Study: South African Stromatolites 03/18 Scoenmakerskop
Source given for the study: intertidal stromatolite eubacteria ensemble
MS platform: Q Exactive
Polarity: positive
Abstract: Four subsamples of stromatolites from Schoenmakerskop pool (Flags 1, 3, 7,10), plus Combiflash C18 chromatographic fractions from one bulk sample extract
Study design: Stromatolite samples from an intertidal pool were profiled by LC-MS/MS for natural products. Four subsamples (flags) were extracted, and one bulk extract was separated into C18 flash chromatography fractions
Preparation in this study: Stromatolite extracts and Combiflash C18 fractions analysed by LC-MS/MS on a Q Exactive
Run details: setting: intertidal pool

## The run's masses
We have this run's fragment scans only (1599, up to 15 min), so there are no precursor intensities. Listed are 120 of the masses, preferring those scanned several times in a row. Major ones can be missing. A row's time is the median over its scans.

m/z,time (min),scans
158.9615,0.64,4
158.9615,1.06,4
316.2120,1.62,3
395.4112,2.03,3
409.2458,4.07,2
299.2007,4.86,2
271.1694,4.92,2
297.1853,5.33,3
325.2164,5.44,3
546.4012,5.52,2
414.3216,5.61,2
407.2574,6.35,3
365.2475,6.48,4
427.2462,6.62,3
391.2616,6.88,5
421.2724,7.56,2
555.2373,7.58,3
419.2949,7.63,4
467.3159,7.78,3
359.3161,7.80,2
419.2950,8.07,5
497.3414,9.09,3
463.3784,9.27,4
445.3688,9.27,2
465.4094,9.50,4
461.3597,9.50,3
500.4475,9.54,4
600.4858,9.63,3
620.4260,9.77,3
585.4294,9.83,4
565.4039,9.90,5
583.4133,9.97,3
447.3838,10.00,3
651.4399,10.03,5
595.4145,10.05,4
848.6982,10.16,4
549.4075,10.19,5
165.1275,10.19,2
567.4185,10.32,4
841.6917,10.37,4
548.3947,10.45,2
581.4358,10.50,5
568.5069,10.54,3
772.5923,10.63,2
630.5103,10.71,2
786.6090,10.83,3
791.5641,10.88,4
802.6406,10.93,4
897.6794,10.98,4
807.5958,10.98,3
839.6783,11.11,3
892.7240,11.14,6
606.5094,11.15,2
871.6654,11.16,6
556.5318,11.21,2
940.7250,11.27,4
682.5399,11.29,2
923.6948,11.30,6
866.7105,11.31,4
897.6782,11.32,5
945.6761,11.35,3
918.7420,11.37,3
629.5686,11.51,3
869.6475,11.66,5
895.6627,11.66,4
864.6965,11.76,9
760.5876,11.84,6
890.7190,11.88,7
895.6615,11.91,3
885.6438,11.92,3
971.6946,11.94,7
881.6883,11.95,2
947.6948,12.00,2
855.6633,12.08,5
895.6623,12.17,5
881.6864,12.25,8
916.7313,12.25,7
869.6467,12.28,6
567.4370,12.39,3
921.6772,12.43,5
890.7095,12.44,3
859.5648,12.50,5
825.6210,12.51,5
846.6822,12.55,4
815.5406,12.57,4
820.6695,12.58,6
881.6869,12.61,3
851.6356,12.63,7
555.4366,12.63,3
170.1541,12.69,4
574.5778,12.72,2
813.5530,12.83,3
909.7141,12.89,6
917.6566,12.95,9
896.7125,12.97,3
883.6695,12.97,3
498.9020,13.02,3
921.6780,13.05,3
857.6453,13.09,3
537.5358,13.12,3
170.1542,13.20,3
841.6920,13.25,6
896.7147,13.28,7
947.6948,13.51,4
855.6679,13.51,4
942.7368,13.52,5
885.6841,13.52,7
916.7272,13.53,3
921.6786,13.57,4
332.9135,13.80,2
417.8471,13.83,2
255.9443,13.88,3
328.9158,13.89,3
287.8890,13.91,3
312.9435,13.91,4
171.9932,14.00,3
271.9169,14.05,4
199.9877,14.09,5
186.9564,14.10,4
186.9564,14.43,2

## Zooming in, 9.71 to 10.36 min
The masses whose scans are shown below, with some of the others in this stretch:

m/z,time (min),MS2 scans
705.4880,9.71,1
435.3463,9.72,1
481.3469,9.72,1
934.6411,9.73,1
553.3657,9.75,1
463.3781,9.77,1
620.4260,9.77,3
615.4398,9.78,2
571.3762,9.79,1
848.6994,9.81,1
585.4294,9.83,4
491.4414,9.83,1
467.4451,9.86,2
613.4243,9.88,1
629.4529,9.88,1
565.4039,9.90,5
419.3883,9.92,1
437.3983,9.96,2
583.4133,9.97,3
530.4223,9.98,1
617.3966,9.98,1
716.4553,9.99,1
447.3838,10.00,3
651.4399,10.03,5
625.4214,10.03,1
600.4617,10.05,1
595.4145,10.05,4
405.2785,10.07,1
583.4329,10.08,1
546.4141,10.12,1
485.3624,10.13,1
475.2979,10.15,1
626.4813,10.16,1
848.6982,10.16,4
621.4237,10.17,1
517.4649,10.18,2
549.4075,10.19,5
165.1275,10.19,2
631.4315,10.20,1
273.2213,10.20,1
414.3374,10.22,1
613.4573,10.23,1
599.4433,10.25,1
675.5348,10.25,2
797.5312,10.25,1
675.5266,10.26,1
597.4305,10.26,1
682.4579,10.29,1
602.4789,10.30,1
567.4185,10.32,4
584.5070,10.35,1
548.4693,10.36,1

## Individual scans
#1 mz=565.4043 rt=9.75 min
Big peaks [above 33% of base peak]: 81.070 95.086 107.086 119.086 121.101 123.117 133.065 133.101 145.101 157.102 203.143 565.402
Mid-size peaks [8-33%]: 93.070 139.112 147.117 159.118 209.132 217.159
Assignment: C40H52O2, [M+H]+: Canthaxanthin (Euglenanone) or an isomer (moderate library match). CC(C=CC=C(C)C=CC1=C(C)C(=O)CCC1(C)C)=CC=CC=C(C)C=CC=C(C)C=CC1=C(C)C(=O)CCC1(C)C.
Fragment ions:
- 81.070 C6H9+
- 93.070 C7H9+
- 95.086 C7H11+
- 107.086 C8H11+
- 119.086 C9H11+
- 133.065 C9H9O+
- 133.101 C10H13+
- 139.112 C9H15O+
- 145.101 C11H13+
- 147.117 C11H15+
- 157.102 C12H13+
- 159.118 C12H15+
- 203.143 C14H19O+
- 209.132 C16H17+
- 565.402 C40H53O2+ precursor

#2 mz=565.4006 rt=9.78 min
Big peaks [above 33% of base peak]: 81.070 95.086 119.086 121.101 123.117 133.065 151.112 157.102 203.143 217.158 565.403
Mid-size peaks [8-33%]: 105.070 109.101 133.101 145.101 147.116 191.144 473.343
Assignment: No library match. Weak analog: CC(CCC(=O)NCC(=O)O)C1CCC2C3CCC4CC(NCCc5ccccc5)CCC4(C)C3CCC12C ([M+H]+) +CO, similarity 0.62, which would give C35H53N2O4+. Candidate ion formulas, none certain: C35H53N2O4+ 0.61. Assuming C35H53N2O4+: fragment formulas: 473.343 C33H45O2+, 203.143 C14H19O+, 191.144 C13H19O+, 157.102 C12H13+, 151.112 C10H15O+, 147.116 C11H15+, 145.101 C11H13+, 133.101 C10H13+, 133.065 C9H9O+, 123.117 C9H15+, 119.086 C9H11+, 109.101 C8H13+, 105.070 C8H9+, 95.086 C7H11+, 81.070 C6H9+.

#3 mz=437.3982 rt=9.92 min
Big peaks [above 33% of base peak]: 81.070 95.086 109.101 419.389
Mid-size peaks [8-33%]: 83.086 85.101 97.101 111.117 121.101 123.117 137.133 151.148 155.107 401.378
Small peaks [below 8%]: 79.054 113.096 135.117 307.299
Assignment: Composition C28H53O3+; not identified further.
Fragment ions:
- 79.054 C6H7+
- 81.070 C6H9+
- 83.086 C6H11+
- 85.101 C6H13+
- 95.086 C7H11+
- 97.101 C7H13+
- 109.101 C8H13+
- 111.117 C8H15+
- 113.096 C7H13O+
- 123.117 C9H15+
- 135.117 C10H15+
- 137.133 C10H17+
- 151.148 C11H19+
- 155.107 C9H15O2+
- 401.378 C28H49O+
- 419.389 C28H51O2+

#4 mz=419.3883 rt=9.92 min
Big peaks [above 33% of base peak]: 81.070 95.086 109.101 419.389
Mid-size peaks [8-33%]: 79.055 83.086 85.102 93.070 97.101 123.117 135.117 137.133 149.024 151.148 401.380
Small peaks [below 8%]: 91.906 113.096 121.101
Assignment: Tentative composition C28H51O2+.
Fragment ions:
- 79.055 C6H7+
- 81.070 C6H9+
- 83.086 C6H11+
- 85.102 C6H13+
- 93.070 C7H9+
- 95.086 C7H11+
- 97.101 C7H13+
- 109.101 C8H13+
- 113.096 C7H13O+
- 123.117 C9H15+
- 135.117 C10H15+
- 137.133 C10H17+
- 151.148 C11H19+
- 419.389 C28H51O2+ precursor

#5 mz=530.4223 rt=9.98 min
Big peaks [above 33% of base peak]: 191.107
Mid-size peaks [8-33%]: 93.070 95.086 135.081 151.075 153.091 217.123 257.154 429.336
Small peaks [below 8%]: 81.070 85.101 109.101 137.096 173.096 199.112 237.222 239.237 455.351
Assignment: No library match. Candidate ion formulas, none certain: C33H56NO4+ 0.72. Assuming C33H56NO4+: fragment formulas: 429.336 C28H45O3+, 257.154 C17H21O2+, 217.123 C14H17O2+, 191.107 C12H15O2+, 173.096 C12H13O+, 153.091 C9H13O2+, 151.075 C9H11O2+, 137.096 C9H13O+, 135.081 C9H11O+, 109.101 C8H13+, 95.086 C7H11+, 93.070 C7H9+, 85.101 C6H13+, 81.070 C6H9+.

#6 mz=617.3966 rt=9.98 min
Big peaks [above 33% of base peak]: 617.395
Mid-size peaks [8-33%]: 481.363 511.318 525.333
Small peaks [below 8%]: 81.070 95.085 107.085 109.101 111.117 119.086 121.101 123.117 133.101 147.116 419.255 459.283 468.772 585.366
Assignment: Tentative composition C41H54NaO3+. This ion alone may not settle the call.
Fragment ions:
- 81.070 C6H9+
- 95.085 C7H11+
- 107.085 C8H11+
- 109.101 C8H13+
- 111.117 C8H15+
- 119.086 C9H11+
- 123.117 C9H15+
- 133.101 C10H13+
- 147.116 C11H15+
- 419.255 C26H36NaO3+
- 511.318 C33H44NaO3+
- 525.333 C34H46NaO3+
- 617.395 C41H54NaO3+ precursor

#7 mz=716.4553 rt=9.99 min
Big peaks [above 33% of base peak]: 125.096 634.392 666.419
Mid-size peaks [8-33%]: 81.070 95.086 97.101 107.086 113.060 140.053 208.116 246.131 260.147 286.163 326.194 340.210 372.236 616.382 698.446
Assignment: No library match. Candidate ion formulas, none certain: C41H66NO7S+ 0.17. Mass differences fit H2O to 698.446. Small ions: 125.096 C8H13O+, 113.060 C6H9O2+, 107.086 C8H11+, 97.101 C7H13+, 95.086 C7H11+, 81.070 C6H9+.

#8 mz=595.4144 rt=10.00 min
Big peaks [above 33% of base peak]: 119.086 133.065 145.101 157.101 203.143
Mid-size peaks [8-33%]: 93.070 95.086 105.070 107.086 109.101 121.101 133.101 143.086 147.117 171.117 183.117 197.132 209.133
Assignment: Tentative composition C41H55O3+.
Fragment ions:
- 93.070 C7H9+
- 95.086 C7H11+
- 105.070 C8H9+
- 107.086 C8H11+
- 109.101 C8H13+
- 119.086 C9H11+
- 133.065 C9H9O+
- 133.101 C10H13+
- 143.086 C11H11+
- 145.101 C11H13+
- 147.117 C11H15+
- 157.101 C12H13+
- 171.117 C13H15+
- 183.117 C14H15+
- 197.132 C15H17+
- 203.143 C14H19O+
- 209.133 C16H17+

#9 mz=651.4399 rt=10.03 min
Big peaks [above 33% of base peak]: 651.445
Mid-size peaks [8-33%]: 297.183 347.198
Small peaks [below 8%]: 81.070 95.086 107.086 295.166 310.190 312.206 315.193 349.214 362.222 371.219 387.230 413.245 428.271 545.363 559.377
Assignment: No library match. No formula scored well. Small ions: 107.086 C8H11+, 95.086 C7H11+, 81.070 C6H9+.

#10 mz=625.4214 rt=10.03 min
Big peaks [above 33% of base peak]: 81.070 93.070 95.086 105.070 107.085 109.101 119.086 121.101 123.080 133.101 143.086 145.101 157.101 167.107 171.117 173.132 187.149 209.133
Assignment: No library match. Candidate ion formulas, none certain: C37H57N2O6+ 0.51. Assuming C37H57N2O6+: assigned ions: 209.133 C16H17+, 187.149 C14H19+, 173.132 C13H17+, 171.117 C13H15+, 167.107 C10H15O2+, 157.101 C12H13+, 145.101 C11H13+, 143.086 C11H11+, 133.101 C10H13+, 123.080 C8H11O+, 119.086 C9H11+, 109.101 C8H13+, 107.085 C8H11+, 105.070 C8H9+, 95.086 C7H11+, 93.070 C7H9+, 81.070 C6H9+.

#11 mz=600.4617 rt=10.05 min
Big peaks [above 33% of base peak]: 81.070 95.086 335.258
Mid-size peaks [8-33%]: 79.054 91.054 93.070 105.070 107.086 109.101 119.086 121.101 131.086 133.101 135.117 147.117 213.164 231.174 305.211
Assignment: [M+NH4]+ of DG 16:4_18:3, C37H58O5 (rule-based lipid annotation).
Fragment ions:
- 79.054 C6H7+
- 81.070 C6H9+
- 91.054 C7H7+
- 93.070 C7H9+
- 95.086 C7H11+
- 105.070 C8H9+
- 107.086 C8H11+
- 109.101 C8H13+
- 119.086 C9H11+
- 131.086 C10H11+
- 133.101 C10H13+
- 135.117 C10H15+
- 147.117 C11H15+
- 213.164 C16H21+
- 231.174 C16H23O+
- 305.211 C19H29O3+
- 335.258 C21H35O3+

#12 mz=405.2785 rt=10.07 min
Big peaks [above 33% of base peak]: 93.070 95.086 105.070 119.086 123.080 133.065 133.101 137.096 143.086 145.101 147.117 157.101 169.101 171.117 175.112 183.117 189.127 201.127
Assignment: Ion C25H38FO3+; neutral C25H37FO3, RDBE 7; structure open.
Fragment ions:
- 93.070 C7H9+
- 95.086 C7H11+
- 105.070 C8H9+
- 119.086 C9H11+
- 123.080 C8H11O+
- 133.065 C9H9O+
- 133.101 C10H13+
- 137.096 C9H13O+
- 143.086 C11H11+
- 145.101 C11H13+
- 147.117 C11H15+
- 157.101 C12H13+
- 169.101 C13H13+
- 171.117 C13H15+
- 175.112 C12H15O+
- 183.117 C14H15+
- 189.127 C13H17O+
- 201.127 C14H17O+

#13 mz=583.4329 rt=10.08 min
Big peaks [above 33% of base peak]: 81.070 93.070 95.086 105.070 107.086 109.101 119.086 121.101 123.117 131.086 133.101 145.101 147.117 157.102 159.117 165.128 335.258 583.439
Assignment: Elutes with scan 11, and the two masses fit one molecule, C37H58O5, as [M+NH4]+ there and [M+H]+ here. From this scan alone: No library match. Candidate ion formulas, none certain: C32H59N2O7+ 0.77. If right, neutral C32H58N2O7, [M+H]+. Assuming C32H59N2O7+: fragments: 335.258 C21H35O3+, 165.128 C11H17O+, 159.117 C12H15+, 157.102 C12H13+, 147.117 C11H15+, 145.101 C11H13+, 133.101 C10H13+, 131.086 C10H11+, 123.117 C9H15+, 119.086 C9H11+, 109.101 C8H13+, 107.086 C8H11+, 105.070 C8H9+, 95.086 C7H11+, 93.070 C7H9+, 81.070 C6H9+.

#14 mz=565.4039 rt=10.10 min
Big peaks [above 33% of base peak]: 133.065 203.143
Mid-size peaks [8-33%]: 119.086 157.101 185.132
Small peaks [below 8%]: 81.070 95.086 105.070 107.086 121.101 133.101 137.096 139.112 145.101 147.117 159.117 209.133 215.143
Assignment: Neutral formula C40H52O2 ([M+H]+); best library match Canthaxanthin (Euglenanone), SMILES CC(C=CC=C(C)C=CC1=C(C)C(=O)CCC1(C)C)=CC=CC=C(C)C=CC=C(C)C=CC1=C(C)C(=O)CCC1(C)C.
Fragment ions:
- 81.070 C6H9+
- 95.086 C7H11+
- 105.070 C8H9+
- 107.086 C8H11+
- 119.086 C9H11+
- 133.065 C9H9O+
- 133.101 C10H13+
- 137.096 C9H13O+ (piece *C1=C(C)C(=O)CCC1(C)C)
- 139.112 C9H15O+ (piece *C1=C(C)C(=O)CCC1(C)C)
- 145.101 C11H13+
- 147.117 C11H15+
- 157.101 C12H13+
- 159.117 C12H15+
- 185.132 C14H17+
- 203.143 C14H19O+ (piece *C=C(C)C=CC1=C(C)C(=O)CCC1(C)C)
- 209.133 C16H17+
- 215.143 C15H19O+

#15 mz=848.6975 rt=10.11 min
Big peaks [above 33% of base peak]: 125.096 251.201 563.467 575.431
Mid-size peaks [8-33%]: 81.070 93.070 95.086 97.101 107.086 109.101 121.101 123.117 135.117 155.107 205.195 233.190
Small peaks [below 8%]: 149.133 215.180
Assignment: Tentative composition C51H94NO8+.
Fragment ions:
- 81.070 C6H9+
- 93.070 C7H9+
- 95.086 C7H11+
- 97.101 C7H13+
- 107.086 C8H11+
- 109.101 C8H13+
- 123.117 C9H15+
- 125.096 C8H13O+
- 135.117 C10H15+
- 149.133 C11H17+
- 155.107 C9H15O2+
- 205.195 C15H25+
- 215.180 C16H23+
- 233.190 C16H25O+
- 251.201 C16H27O2+
- 563.467 C35H63O5+
- 575.431 C35H59O6+

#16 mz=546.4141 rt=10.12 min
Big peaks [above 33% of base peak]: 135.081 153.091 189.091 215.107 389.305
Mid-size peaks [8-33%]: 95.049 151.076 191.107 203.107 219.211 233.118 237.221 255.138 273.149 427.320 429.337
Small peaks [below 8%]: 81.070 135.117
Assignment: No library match. Candidate ion formulas, none certain: C33H56NO5+ 0.46. Small ions: 151.076 C9H11O2+, 135.117 C10H15+, 135.081 C9H11O+, 95.049 C6H7O+, 81.070 C6H9+.

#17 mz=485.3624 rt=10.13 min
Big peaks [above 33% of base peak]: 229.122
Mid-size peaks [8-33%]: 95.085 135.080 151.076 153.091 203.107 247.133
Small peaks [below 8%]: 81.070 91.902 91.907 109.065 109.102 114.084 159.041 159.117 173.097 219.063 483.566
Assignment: Tentative composition C31H49O4+.
Fragment ions:
- 81.070 C6H9+
- 95.085 C7H11+
- 109.065 C7H9O+
- 109.102 C8H13+
- 135.080 C9H11O+
- 151.076 C9H11O2+
- 153.091 C9H13O2+
- 159.117 C12H15+
- 173.097 C12H13O+
- 203.107 C13H15O2+
- 229.122 C15H17O2+
- 247.133 C15H19O3+

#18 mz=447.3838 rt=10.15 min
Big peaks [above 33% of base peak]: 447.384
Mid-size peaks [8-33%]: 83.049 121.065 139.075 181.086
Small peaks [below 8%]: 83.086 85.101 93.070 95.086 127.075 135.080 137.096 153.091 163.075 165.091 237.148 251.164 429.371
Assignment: Composition C29H51O3+; not identified further.
Fragment ions:
- 83.049 C5H7O+
- 83.086 C6H11+
- 85.101 C6H13+
- 93.070 C7H9+
- 95.086 C7H11+
- 121.065 C8H9O+
- 127.075 C7H11O2+
- 135.080 C9H11O+
- 137.096 C9H13O+
- 139.075 C8H11O2+
- 153.091 C9H13O2+
- 163.075 C10H11O2+
- 165.091 C10H13O2+
- 181.086 C10H13O3+
- 237.148 C14H21O3+
- 251.164 C15H23O3+
- 447.384 C29H51O3+ precursor

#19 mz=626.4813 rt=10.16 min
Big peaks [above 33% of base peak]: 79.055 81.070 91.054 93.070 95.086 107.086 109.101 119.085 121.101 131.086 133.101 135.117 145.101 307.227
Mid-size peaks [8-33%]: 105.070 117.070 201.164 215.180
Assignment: Level 3: DG 16:3_20:5 | C39H60O5 | [M+NH4]+.
Fragment ions:
- 79.055 C6H7+
- 81.070 C6H9+
- 91.054 C7H7+
- 93.070 C7H9+
- 95.086 C7H11+
- 105.070 C8H9+
- 107.086 C8H11+
- 109.101 C8H13+
- 117.070 C9H9+
- 119.085 C9H11+
- 131.086 C10H11+
- 133.101 C10H13+
- 135.117 C10H15+
- 145.101 C11H13+
- 201.164 C15H21+
- 215.180 C16H23+
- 307.227 C19H31O3+

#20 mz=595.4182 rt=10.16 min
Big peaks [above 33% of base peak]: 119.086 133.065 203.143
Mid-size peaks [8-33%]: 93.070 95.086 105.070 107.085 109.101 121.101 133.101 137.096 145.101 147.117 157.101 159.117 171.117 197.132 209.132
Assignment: Tentative composition C41H55O3+.
Fragment ions:
- 93.070 C7H9+
- 95.086 C7H11+
- 105.070 C8H9+
- 107.085 C8H11+
- 109.101 C8H13+
- 119.086 C9H11+
- 133.065 C9H9O+
- 133.101 C10H13+
- 137.096 C9H13O+
- 145.101 C11H13+
- 147.117 C11H15+
- 157.101 C12H13+
- 159.117 C12H15+
- 171.117 C13H15+
- 197.132 C15H17+
- 203.143 C14H19O+
- 209.132 C16H17+

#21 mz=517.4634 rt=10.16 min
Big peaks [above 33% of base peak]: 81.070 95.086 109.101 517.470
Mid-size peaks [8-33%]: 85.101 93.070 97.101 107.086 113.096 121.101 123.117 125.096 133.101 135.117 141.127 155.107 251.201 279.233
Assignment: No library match. Candidate ion formulas, none certain: C34H61O3+ 0.56. If right, neutral C34H60O3, [M+H]+. Assuming C34H61O3+: assigned ions: 279.233 C18H31O2+, 251.201 C16H27O2+, 155.107 C9H15O2+, 141.127 C9H17O+, 135.117 C10H15+, 133.101 C10H13+, 125.096 C8H13O+, 123.117 C9H15+, 113.096 C7H13O+, 109.101 C8H13+, 107.086 C8H11+, 97.101 C7H13+, 95.086 C7H11+, 93.070 C7H9+, 85.101 C6H13+, 81.070 C6H9+.

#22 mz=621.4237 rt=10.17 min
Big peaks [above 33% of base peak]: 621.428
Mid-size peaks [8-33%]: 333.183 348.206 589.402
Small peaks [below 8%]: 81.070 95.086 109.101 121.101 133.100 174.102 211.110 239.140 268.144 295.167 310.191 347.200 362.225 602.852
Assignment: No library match. No formula scored well. Small ions: 174.102 C10H12N3+, 109.101 C8H13+, 95.086 C7H11+, 81.070 C6H9+.

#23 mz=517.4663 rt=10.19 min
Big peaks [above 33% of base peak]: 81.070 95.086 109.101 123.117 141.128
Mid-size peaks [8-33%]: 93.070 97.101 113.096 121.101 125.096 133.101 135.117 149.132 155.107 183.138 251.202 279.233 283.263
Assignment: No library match. Candidate ion formulas, none certain: C31H65O3S+ 0.09. Small ions: 155.107 C9H15O2+, 149.132 C11H17+, 141.128 C9H17O+, 135.117 C10H15+, 133.101 C10H13+, 125.096 C8H13O+, 123.117 C9H15+, 113.096 C7H13O+, 109.101 C8H13+, 97.101 C7H13+, 95.086 C7H11+, 93.070 C7H9+, 81.070 C6H9+.

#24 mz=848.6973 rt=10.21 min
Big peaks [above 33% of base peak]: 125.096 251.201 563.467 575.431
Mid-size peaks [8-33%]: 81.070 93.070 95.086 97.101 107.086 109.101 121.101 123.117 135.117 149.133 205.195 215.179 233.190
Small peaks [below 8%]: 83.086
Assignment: Tentative composition C51H94NO8+.
Fragment ions:
- 81.070 C6H9+
- 83.086 C6H11+
- 93.070 C7H9+
- 95.086 C7H11+
- 97.101 C7H13+
- 107.086 C8H11+
- 109.101 C8H13+
- 123.117 C9H15+
- 125.096 C8H13O+
- 135.117 C10H15+
- 149.133 C11H17+
- 205.195 C15H25+
- 215.179 C16H23+
- 233.190 C16H25O+
- 251.201 C16H27O2+
- 563.467 C35H63O5+
- 575.431 C35H59O6+

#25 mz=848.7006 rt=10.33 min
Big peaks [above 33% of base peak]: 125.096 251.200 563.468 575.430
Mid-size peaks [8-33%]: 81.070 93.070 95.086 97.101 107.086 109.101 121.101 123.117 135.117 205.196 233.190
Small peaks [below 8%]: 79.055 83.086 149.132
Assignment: Tentative composition C51H94NO8+.
Fragment ions:
- 79.055 C6H7+
- 81.070 C6H9+
- 83.086 C6H11+
- 93.070 C7H9+
- 95.086 C7H11+
- 97.101 C7H13+
- 107.086 C8H11+
- 109.101 C8H13+
- 123.117 C9H15+
- 125.096 C8H13O+
- 135.117 C10H15+
- 149.132 C11H17+
- 205.196 C15H25+
- 233.190 C16H25O+
- 251.200 C16H27O2+
- 563.468 C35H63O5+
- 575.430 C35H59O6+

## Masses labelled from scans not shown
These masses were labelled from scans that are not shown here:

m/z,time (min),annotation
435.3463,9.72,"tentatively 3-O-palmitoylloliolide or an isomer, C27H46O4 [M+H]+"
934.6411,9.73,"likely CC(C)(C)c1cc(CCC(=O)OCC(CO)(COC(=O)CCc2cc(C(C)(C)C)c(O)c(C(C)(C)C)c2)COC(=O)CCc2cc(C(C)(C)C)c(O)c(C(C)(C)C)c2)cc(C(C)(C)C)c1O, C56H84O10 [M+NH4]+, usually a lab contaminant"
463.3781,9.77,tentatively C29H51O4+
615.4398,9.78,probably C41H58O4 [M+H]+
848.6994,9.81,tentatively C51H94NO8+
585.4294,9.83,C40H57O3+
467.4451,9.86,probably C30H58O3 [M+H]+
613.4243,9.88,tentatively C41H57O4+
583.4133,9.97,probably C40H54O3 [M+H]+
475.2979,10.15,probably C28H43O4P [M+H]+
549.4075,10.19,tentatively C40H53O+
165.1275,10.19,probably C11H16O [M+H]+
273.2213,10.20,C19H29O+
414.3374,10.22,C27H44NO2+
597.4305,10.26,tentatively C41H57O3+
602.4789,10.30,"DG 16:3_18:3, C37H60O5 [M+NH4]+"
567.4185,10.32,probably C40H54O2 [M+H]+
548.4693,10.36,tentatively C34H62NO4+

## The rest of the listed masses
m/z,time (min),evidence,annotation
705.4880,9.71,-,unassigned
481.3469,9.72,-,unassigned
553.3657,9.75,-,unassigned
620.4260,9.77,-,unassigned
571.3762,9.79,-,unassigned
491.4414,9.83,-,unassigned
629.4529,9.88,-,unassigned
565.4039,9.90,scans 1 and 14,"putatively Canthaxanthin (Euglenanone), C40H52O2 [M+H]+"
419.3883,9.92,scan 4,tentatively C28H51O2+
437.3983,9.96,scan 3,C28H53O3+
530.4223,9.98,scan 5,unassigned
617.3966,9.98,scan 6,tentatively C41H54NaO3+
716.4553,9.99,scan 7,unassigned
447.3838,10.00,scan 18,C29H51O3+
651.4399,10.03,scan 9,unassigned
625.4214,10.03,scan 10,unassigned
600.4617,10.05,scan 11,"DG 16:4_18:3, C37H58O5 [M+NH4]+"
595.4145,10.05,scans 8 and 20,tentatively C41H55O3+
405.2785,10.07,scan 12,C25H38FO3+
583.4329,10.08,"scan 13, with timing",probably [M+H]+ of the molecule that gives 600.4617 (DG 16:4_18:3)
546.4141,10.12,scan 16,unassigned
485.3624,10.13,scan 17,tentatively C31H49O4+
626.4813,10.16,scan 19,"DG 16:3_20:5, C39H60O5 [M+NH4]+"
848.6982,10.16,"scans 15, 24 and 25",tentatively C51H94NO8+
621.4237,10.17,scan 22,unassigned
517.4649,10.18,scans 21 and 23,unassigned
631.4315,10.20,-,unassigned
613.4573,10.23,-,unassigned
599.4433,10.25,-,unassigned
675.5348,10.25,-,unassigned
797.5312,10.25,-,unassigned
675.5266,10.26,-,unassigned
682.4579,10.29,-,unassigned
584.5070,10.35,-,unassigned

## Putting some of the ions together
- At 10.05 min, 2 masses probably come from one molecule, DG 16:4_18:3 (C37H58O5): 600.4617 [M+NH4]+ and 583.4329 [M+H]+.